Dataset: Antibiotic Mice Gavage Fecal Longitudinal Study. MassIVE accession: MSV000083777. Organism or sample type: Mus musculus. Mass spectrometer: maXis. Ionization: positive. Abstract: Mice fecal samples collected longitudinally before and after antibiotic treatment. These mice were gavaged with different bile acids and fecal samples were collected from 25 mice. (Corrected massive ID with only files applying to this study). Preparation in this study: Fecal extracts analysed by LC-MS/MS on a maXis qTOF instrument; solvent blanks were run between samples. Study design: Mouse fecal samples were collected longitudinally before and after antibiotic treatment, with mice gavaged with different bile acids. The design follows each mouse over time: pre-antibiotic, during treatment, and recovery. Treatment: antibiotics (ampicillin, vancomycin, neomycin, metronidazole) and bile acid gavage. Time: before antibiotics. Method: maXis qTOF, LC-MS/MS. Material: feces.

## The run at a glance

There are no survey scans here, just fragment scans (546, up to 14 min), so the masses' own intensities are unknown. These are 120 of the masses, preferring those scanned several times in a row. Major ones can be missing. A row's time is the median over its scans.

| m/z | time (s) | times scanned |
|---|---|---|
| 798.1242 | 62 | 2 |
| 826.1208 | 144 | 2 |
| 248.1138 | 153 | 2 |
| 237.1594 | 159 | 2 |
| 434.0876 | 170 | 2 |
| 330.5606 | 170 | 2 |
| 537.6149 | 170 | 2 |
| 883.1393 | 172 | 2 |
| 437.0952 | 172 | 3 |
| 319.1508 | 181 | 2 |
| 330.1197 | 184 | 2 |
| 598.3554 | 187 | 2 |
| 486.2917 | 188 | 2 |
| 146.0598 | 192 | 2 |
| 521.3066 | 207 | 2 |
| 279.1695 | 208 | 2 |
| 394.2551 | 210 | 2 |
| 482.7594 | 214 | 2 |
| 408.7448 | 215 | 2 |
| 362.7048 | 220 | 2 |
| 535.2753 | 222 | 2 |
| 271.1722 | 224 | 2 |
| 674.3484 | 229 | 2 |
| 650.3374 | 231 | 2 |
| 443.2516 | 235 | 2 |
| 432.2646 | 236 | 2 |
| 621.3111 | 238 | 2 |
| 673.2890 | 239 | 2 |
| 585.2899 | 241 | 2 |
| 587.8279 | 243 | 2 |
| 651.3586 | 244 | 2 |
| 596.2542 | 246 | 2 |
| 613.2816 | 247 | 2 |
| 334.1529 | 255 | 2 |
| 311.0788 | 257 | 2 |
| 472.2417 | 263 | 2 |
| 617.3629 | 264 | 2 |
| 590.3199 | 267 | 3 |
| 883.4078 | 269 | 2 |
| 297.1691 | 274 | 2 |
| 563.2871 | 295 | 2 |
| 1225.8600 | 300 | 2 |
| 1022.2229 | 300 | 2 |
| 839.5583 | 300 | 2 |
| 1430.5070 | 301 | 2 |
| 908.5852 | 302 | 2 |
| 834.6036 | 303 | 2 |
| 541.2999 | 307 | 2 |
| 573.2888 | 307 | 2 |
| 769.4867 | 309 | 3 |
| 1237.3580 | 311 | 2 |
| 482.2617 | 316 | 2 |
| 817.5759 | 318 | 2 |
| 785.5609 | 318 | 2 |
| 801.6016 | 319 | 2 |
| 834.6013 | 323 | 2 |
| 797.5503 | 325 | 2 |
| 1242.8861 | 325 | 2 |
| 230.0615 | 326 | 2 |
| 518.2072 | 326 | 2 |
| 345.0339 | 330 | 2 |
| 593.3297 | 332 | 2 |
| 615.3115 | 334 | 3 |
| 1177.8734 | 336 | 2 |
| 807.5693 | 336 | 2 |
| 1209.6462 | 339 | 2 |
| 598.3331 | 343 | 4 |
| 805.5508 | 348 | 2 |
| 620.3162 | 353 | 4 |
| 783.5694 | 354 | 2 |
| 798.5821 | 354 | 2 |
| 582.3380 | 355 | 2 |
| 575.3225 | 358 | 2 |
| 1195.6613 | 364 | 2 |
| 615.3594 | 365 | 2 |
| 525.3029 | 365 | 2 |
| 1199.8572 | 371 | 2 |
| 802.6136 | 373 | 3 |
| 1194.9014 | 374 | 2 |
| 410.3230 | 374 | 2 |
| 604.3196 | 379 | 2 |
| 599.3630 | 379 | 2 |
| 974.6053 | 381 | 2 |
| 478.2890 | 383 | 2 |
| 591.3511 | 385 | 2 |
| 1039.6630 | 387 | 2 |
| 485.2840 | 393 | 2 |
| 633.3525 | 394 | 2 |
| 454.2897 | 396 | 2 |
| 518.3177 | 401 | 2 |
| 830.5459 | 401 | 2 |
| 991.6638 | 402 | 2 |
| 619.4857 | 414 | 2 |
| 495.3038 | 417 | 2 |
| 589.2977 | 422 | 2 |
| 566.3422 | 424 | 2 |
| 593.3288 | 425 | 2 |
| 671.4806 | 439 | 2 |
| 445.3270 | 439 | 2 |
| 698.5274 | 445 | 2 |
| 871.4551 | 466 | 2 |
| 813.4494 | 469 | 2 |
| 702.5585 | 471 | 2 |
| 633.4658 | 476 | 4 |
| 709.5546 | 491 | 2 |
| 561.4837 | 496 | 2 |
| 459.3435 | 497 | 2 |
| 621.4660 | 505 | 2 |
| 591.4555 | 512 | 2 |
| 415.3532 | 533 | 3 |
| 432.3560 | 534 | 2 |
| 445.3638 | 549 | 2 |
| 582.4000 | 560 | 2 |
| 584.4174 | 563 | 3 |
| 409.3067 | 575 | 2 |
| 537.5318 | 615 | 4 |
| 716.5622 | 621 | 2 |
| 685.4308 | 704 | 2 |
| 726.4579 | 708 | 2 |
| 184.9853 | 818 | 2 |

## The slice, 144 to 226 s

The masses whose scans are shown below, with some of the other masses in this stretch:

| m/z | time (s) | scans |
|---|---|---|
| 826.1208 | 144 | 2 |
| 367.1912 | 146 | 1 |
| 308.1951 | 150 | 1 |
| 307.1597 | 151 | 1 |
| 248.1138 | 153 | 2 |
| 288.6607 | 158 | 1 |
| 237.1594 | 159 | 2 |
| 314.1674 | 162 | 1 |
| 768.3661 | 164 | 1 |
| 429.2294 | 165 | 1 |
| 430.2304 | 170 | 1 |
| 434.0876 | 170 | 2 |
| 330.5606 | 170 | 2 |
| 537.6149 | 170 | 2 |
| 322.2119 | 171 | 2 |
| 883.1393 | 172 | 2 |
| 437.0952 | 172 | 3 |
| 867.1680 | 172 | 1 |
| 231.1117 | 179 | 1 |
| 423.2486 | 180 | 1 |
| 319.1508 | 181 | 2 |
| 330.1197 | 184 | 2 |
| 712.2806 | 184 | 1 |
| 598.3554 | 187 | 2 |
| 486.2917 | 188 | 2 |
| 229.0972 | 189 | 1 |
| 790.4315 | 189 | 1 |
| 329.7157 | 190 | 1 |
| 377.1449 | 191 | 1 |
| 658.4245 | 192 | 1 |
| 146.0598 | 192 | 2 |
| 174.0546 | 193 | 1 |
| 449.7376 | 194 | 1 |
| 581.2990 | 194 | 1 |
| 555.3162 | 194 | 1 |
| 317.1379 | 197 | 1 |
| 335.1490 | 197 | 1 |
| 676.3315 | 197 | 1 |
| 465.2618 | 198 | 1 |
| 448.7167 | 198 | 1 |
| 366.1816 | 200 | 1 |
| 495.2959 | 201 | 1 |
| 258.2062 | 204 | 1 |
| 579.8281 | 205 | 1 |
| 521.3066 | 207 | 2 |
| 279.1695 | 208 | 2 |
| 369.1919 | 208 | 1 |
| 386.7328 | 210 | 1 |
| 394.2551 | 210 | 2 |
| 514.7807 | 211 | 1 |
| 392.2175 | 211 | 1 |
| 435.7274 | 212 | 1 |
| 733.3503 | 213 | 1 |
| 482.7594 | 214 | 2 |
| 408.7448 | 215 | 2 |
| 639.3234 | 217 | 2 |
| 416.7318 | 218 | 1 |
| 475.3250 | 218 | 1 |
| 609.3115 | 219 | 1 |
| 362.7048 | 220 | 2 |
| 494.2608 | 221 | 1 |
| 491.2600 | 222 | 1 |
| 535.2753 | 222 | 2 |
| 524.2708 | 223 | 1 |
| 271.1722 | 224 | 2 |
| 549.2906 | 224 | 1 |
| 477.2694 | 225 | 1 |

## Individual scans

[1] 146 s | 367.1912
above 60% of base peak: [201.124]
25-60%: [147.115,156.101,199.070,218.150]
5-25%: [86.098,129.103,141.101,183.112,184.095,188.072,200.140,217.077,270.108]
Low-mass fragments fit 129.103 C6H13N2O+.

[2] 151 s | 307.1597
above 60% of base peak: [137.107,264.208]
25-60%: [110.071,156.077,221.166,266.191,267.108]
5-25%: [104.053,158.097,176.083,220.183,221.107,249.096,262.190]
Low-mass fragments fit 137.107 C8H13N2+.

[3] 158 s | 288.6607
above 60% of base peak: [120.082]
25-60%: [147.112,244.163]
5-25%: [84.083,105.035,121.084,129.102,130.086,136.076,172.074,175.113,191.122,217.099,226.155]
No annotation.

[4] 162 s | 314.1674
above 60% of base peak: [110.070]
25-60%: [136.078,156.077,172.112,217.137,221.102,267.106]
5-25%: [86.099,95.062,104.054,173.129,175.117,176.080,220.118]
Low-mass fragments fit 172.112 C12H14N+.

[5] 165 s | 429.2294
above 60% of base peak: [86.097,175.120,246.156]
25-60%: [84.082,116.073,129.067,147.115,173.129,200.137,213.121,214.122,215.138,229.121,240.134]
Low-mass fragments fit 86.097 C5H12N+. Possible markers: 86.097 (leucine or isoleucine immonium).

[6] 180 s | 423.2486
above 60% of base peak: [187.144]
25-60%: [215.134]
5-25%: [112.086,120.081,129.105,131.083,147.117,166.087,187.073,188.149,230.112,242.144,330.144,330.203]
Low-mass fragments fit 147.117 C11H15+, 120.081 C8H10N+, 112.086 C5H10N3+.

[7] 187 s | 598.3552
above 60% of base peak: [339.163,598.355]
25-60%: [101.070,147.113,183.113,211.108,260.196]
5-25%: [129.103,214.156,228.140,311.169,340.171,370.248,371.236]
C27H48N7O8+; most likely C27H47N7O8 as [M+H]+. No structure assigned. Estimated probability 0.92. Likely class: Polypeptides. This scan alone may not settle the call.
Candidates for C27H47N7O8 [M+H]+, with the chance of each:
- CC(C)CC(NC(=O)C(CCC(N)=O)NC(=O)C(NC(=O)C1CCC(=O)N1)C(C)C)C(=O)NC(CCCCN)C(=O)O (in silico) (7%)
- CCC(C)C(NC(=O)C(CCC(N)=O)NC(=O)C(NC(=O)C1CCC(=O)N1)C(C)C)C(=O)NC(CCCCN)C(=O)O (in silico) (4%)
- other (89%)
Peak formulas, by exact mass:
- m/z 598.355 C27H48N7O8+ (precursor)
- m/z 370.248 C22H32N3O2+
- m/z 339.163 C10H23N6O7+
- m/z 260.196 C12H26N3O3+
- m/z 211.108 C10H15N2O3+
- m/z 183.113 C9H15N2O2+
- m/z 147.113 C6H15N2O2+
- m/z 129.103 C6H13N2O+
- m/z 101.070 C4H9N2O+

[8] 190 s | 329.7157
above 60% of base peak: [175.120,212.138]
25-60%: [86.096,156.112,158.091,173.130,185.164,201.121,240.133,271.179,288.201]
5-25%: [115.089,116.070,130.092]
Low-mass fragments fit 116.070 C5H10NO2+, 86.096 C5H12N+. Possible markers: 86.096 (leucine or isoleucine immonium).

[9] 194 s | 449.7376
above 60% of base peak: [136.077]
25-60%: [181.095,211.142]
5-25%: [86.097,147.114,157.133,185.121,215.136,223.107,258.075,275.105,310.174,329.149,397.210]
Low-mass fragments fit 86.097 C5H12N+. Possible markers: 86.097 (leucine or isoleucine immonium).

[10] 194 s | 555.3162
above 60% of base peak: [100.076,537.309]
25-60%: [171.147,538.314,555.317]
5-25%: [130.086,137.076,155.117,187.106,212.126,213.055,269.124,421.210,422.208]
Low-mass fragments fit 100.076 C5H10NO+.

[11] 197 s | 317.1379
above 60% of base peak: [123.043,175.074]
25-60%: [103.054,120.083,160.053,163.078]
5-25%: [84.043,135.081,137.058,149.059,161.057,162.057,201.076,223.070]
Low-mass fragments fit 135.081 C9H11O+, 103.054 C8H7+.

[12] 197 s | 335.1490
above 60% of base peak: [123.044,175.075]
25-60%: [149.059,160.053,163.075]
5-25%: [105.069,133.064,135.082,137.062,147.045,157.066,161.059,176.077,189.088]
C18H23O6+; most likely C18H22O6 as [M+H]+. No structure assigned. This scan alone may not settle the call. Estimated probability 0.72.
Peak formulas, by exact mass:
- m/z 175.075 C11H11O2+
- m/z 163.075 C10H11O2+
- m/z 149.059 C9H9O2+
- m/z 133.064 C9H9O+
- m/z 123.044 C7H7O2+
- m/z 105.069 C8H9+

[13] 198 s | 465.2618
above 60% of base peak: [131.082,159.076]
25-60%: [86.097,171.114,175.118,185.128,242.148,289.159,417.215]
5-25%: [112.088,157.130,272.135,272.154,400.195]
Low-mass fragments fit 159.076 C6H11N2O3+, 86.097 C5H12N+. Possible markers: 86.097 (leucine or isoleucine immonium).

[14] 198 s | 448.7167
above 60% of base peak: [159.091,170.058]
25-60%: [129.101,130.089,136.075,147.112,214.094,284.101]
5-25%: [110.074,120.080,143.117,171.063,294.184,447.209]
Low-mass fragments fit 159.091 C10H11N2+, 147.112 C6H15N2O2+. Possible markers: 159.091 (tryptophan immonium).

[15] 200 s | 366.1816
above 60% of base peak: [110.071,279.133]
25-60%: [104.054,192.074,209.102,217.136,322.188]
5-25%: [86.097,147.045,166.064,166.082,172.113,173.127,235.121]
Low-mass fragments fit 172.113 C12H14N+, 86.097 C5H12N+. Possible markers: 86.097 (leucine or isoleucine immonium).

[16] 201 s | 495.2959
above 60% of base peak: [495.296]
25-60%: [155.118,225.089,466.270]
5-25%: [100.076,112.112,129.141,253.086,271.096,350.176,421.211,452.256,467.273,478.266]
C28H39N4O4+; most likely C28H38N4O4 as [M+H]+. No structure assigned. Estimated probability 0.74. Likely class: Macrolactams.
Candidates for C28H38N4O4 [M+H]+, with the chance of each:
- O=C1CC2NCCCNCCCCN(CCCN1)C(=O)CCc1ccc(O)c(c1)Oc1ccc2cc1 (in silico) (17%)
- other (83%)
Peak formulas, by exact mass:
- m/z 495.296 C28H39N4O4+ (precursor)
- m/z 478.266 C28H36N3O4+ loss of NH3
- m/z 466.270 C27H36N3O4+ loss of CH3N
- m/z 452.256 C26H34N3O4+ loss of C2H5N
- m/z 421.211 C25H29N2O4+ loss of C3H10N2
- m/z 350.176 C22H24NO3+
- m/z 253.086 C16H13O3+
- m/z 155.118 C8H15N2O+
- m/z 112.112 C7H14N+
- m/z 100.076 C5H10NO+

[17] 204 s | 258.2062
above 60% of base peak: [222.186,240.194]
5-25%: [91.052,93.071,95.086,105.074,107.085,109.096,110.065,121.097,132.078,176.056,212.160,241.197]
C14H28NO3+; most likely C14H27NO3 as [M+H]+. No structure assigned. Estimated probability 0.77.
Peak formulas, by exact mass:
- m/z 240.194 C14H26NO2+ loss of H2O
- m/z 222.186 C14H24NO+ loss of 2 H2O
- m/z 107.085 C8H11+
- m/z 95.086 C7H11+

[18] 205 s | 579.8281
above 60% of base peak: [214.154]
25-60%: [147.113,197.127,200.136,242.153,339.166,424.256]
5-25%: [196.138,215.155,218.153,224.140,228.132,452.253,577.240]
Not annotated.

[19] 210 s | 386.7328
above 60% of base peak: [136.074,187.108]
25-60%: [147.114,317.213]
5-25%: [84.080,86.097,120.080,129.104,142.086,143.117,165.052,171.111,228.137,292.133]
Low-mass fragments fit 120.080 C8H10N+, 86.097 C5H12N+, 84.080 C5H10N+. Possible markers: 120.080 (phenylalanine immonium), 86.097 (leucine or isoleucine immonium), 84.080 (lysine or pipecolate immonium).

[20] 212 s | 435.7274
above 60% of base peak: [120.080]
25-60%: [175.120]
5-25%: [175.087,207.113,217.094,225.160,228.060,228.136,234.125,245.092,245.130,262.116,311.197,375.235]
Low-mass fragments fit 120.080 C8H10N+. Possible markers: 120.080 (phenylalanine immonium).

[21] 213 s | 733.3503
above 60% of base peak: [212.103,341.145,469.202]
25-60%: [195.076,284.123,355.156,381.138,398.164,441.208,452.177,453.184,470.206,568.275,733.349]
Tentative composition C33H49N8O11+. Estimated probability 0.70.
Candidates for C33H48N8O11 [M+H]+, with the chance of each:
- CC(NC(=O)CNC(=O)C(CCC(=O)O)NC(=O)C1CCCN1C(=O)C(N)CC(N)=O)C(=O)NC(C(=O)NC(Cc1ccccc1)C(=O)O)C(C)C (in silico) (10%)
- other (90%)
Peak formulas, by exact mass:
- m/z 733.349 C33H49N8O11+ (precursor)
- m/z 452.177 C19H26N5O8+
- m/z 284.123 C12H18N3O5+
- m/z 212.103 C9H14N3O3+
- m/z 195.076 C9H11N2O3+

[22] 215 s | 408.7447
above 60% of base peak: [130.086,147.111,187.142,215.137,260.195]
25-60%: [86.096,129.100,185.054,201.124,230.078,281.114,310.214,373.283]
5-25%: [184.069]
Low-mass fragments fit 86.096 C5H12N+. Possible markers: 86.096 (leucine or isoleucine immonium).

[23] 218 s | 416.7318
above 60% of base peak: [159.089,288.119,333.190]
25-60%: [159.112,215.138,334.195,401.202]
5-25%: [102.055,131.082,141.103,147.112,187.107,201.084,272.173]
Low-mass fragments fit 147.112 C6H15N2O2+, 141.103 C7H13N2O+, 102.055 C4H8NO2+.

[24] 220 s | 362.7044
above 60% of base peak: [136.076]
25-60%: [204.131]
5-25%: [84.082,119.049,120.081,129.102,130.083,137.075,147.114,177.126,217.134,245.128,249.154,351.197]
Low-mass fragments fit 136.076 C8H10NO+, 129.102 C6H13N2O+, 120.081 C8H10N+. Possible markers: 136.076 (tyrosine immonium), 120.081 (phenylalanine immonium).

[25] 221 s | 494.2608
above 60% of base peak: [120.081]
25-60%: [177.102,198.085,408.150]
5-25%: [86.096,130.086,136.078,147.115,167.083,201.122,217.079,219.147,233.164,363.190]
Low-mass fragments fit 120.081 C8H10N+, 86.096 C5H12N+. Possible markers: 120.081 (phenylalanine immonium).

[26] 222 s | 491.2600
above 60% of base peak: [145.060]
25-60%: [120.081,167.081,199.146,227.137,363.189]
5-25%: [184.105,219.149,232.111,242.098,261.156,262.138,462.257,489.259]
Low-mass fragments fit 145.060 C5H9N2O3+, 120.081 C8H10N+. Possible markers: 120.081 (phenylalanine immonium).

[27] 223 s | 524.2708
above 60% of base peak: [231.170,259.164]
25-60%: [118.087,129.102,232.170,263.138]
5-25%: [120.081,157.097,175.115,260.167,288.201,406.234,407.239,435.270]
Low-mass fragments fit 120.081 C8H10N+, 118.087 C5H12NO2+.

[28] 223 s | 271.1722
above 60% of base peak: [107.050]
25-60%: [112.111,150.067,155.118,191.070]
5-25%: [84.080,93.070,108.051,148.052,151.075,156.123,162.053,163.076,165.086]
Low-mass fragments fit 93.070 C7H9+, 84.080 C5H10N+.

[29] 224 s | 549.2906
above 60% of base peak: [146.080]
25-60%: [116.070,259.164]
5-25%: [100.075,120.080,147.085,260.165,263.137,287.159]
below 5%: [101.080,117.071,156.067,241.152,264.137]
Tentative composition C27H41N4O8+. Estimated probability 0.63.
Peak formulas, by exact mass:
- m/z 287.159 C13H23N2O5+
- m/z 263.137 C14H19N2O3+
- m/z 259.164 C12H23N2O4+
- m/z 146.080 C6H12NO3+
- m/z 120.080 C8H10N+
- m/z 116.070 C5H10NO2+
- m/z 100.075 C5H10NO+

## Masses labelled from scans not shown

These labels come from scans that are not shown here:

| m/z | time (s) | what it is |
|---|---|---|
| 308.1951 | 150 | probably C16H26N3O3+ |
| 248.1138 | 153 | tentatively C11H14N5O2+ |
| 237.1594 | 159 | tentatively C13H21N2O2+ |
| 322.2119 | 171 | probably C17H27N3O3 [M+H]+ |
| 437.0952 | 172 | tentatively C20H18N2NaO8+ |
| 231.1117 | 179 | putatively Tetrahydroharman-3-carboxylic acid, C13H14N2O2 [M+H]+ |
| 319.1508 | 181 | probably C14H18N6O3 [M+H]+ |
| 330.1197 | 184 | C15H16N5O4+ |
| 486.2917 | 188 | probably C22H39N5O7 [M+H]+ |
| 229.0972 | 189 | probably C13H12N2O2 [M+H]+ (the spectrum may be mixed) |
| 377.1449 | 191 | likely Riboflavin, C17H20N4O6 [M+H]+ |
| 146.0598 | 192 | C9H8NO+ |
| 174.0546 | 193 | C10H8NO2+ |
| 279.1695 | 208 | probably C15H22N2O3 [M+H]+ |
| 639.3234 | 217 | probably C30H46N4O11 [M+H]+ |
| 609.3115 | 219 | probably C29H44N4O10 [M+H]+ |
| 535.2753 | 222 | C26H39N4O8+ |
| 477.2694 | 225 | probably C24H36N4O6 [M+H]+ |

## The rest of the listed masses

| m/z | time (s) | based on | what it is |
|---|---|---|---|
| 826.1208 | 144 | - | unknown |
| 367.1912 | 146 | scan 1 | unknown |
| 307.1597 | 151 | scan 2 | unknown |
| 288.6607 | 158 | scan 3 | unknown |
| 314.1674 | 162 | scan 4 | unknown |
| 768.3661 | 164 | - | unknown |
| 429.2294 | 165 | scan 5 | unknown |
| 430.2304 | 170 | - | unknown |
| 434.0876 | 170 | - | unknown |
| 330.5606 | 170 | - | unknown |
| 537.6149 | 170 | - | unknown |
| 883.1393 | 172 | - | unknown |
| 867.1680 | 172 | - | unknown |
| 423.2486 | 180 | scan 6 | unknown |
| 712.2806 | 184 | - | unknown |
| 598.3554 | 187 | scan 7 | probably C27H47N7O8 [M+H]+ |
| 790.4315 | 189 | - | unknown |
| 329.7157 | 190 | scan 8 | unknown |
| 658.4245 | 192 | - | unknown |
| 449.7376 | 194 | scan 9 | unknown |
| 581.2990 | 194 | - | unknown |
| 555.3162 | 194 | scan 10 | unknown |
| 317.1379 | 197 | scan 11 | unknown |
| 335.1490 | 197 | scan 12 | probably C18H22O6 [M+H]+ |
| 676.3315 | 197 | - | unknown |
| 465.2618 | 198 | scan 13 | unknown |
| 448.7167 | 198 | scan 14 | unknown |
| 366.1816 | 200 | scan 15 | unknown |
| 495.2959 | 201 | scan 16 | probably C28H38N4O4 [M+H]+ |
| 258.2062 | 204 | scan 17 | probably C14H27NO3 [M+H]+ |
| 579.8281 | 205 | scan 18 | unknown |
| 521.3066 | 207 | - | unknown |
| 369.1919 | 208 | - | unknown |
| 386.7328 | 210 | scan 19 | unknown |
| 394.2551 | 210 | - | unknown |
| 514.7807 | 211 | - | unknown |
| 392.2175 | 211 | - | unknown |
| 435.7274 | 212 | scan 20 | unknown |
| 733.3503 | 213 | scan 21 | tentatively C33H49N8O11+ |
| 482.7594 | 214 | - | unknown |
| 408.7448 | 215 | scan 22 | unknown |
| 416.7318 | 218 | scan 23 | unknown |
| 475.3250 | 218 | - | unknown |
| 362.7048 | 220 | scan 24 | unknown |
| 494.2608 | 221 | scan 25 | unknown |
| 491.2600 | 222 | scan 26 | unknown |
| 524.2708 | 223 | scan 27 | unknown |
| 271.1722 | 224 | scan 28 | unknown |
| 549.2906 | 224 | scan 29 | tentatively C27H41N4O8+ |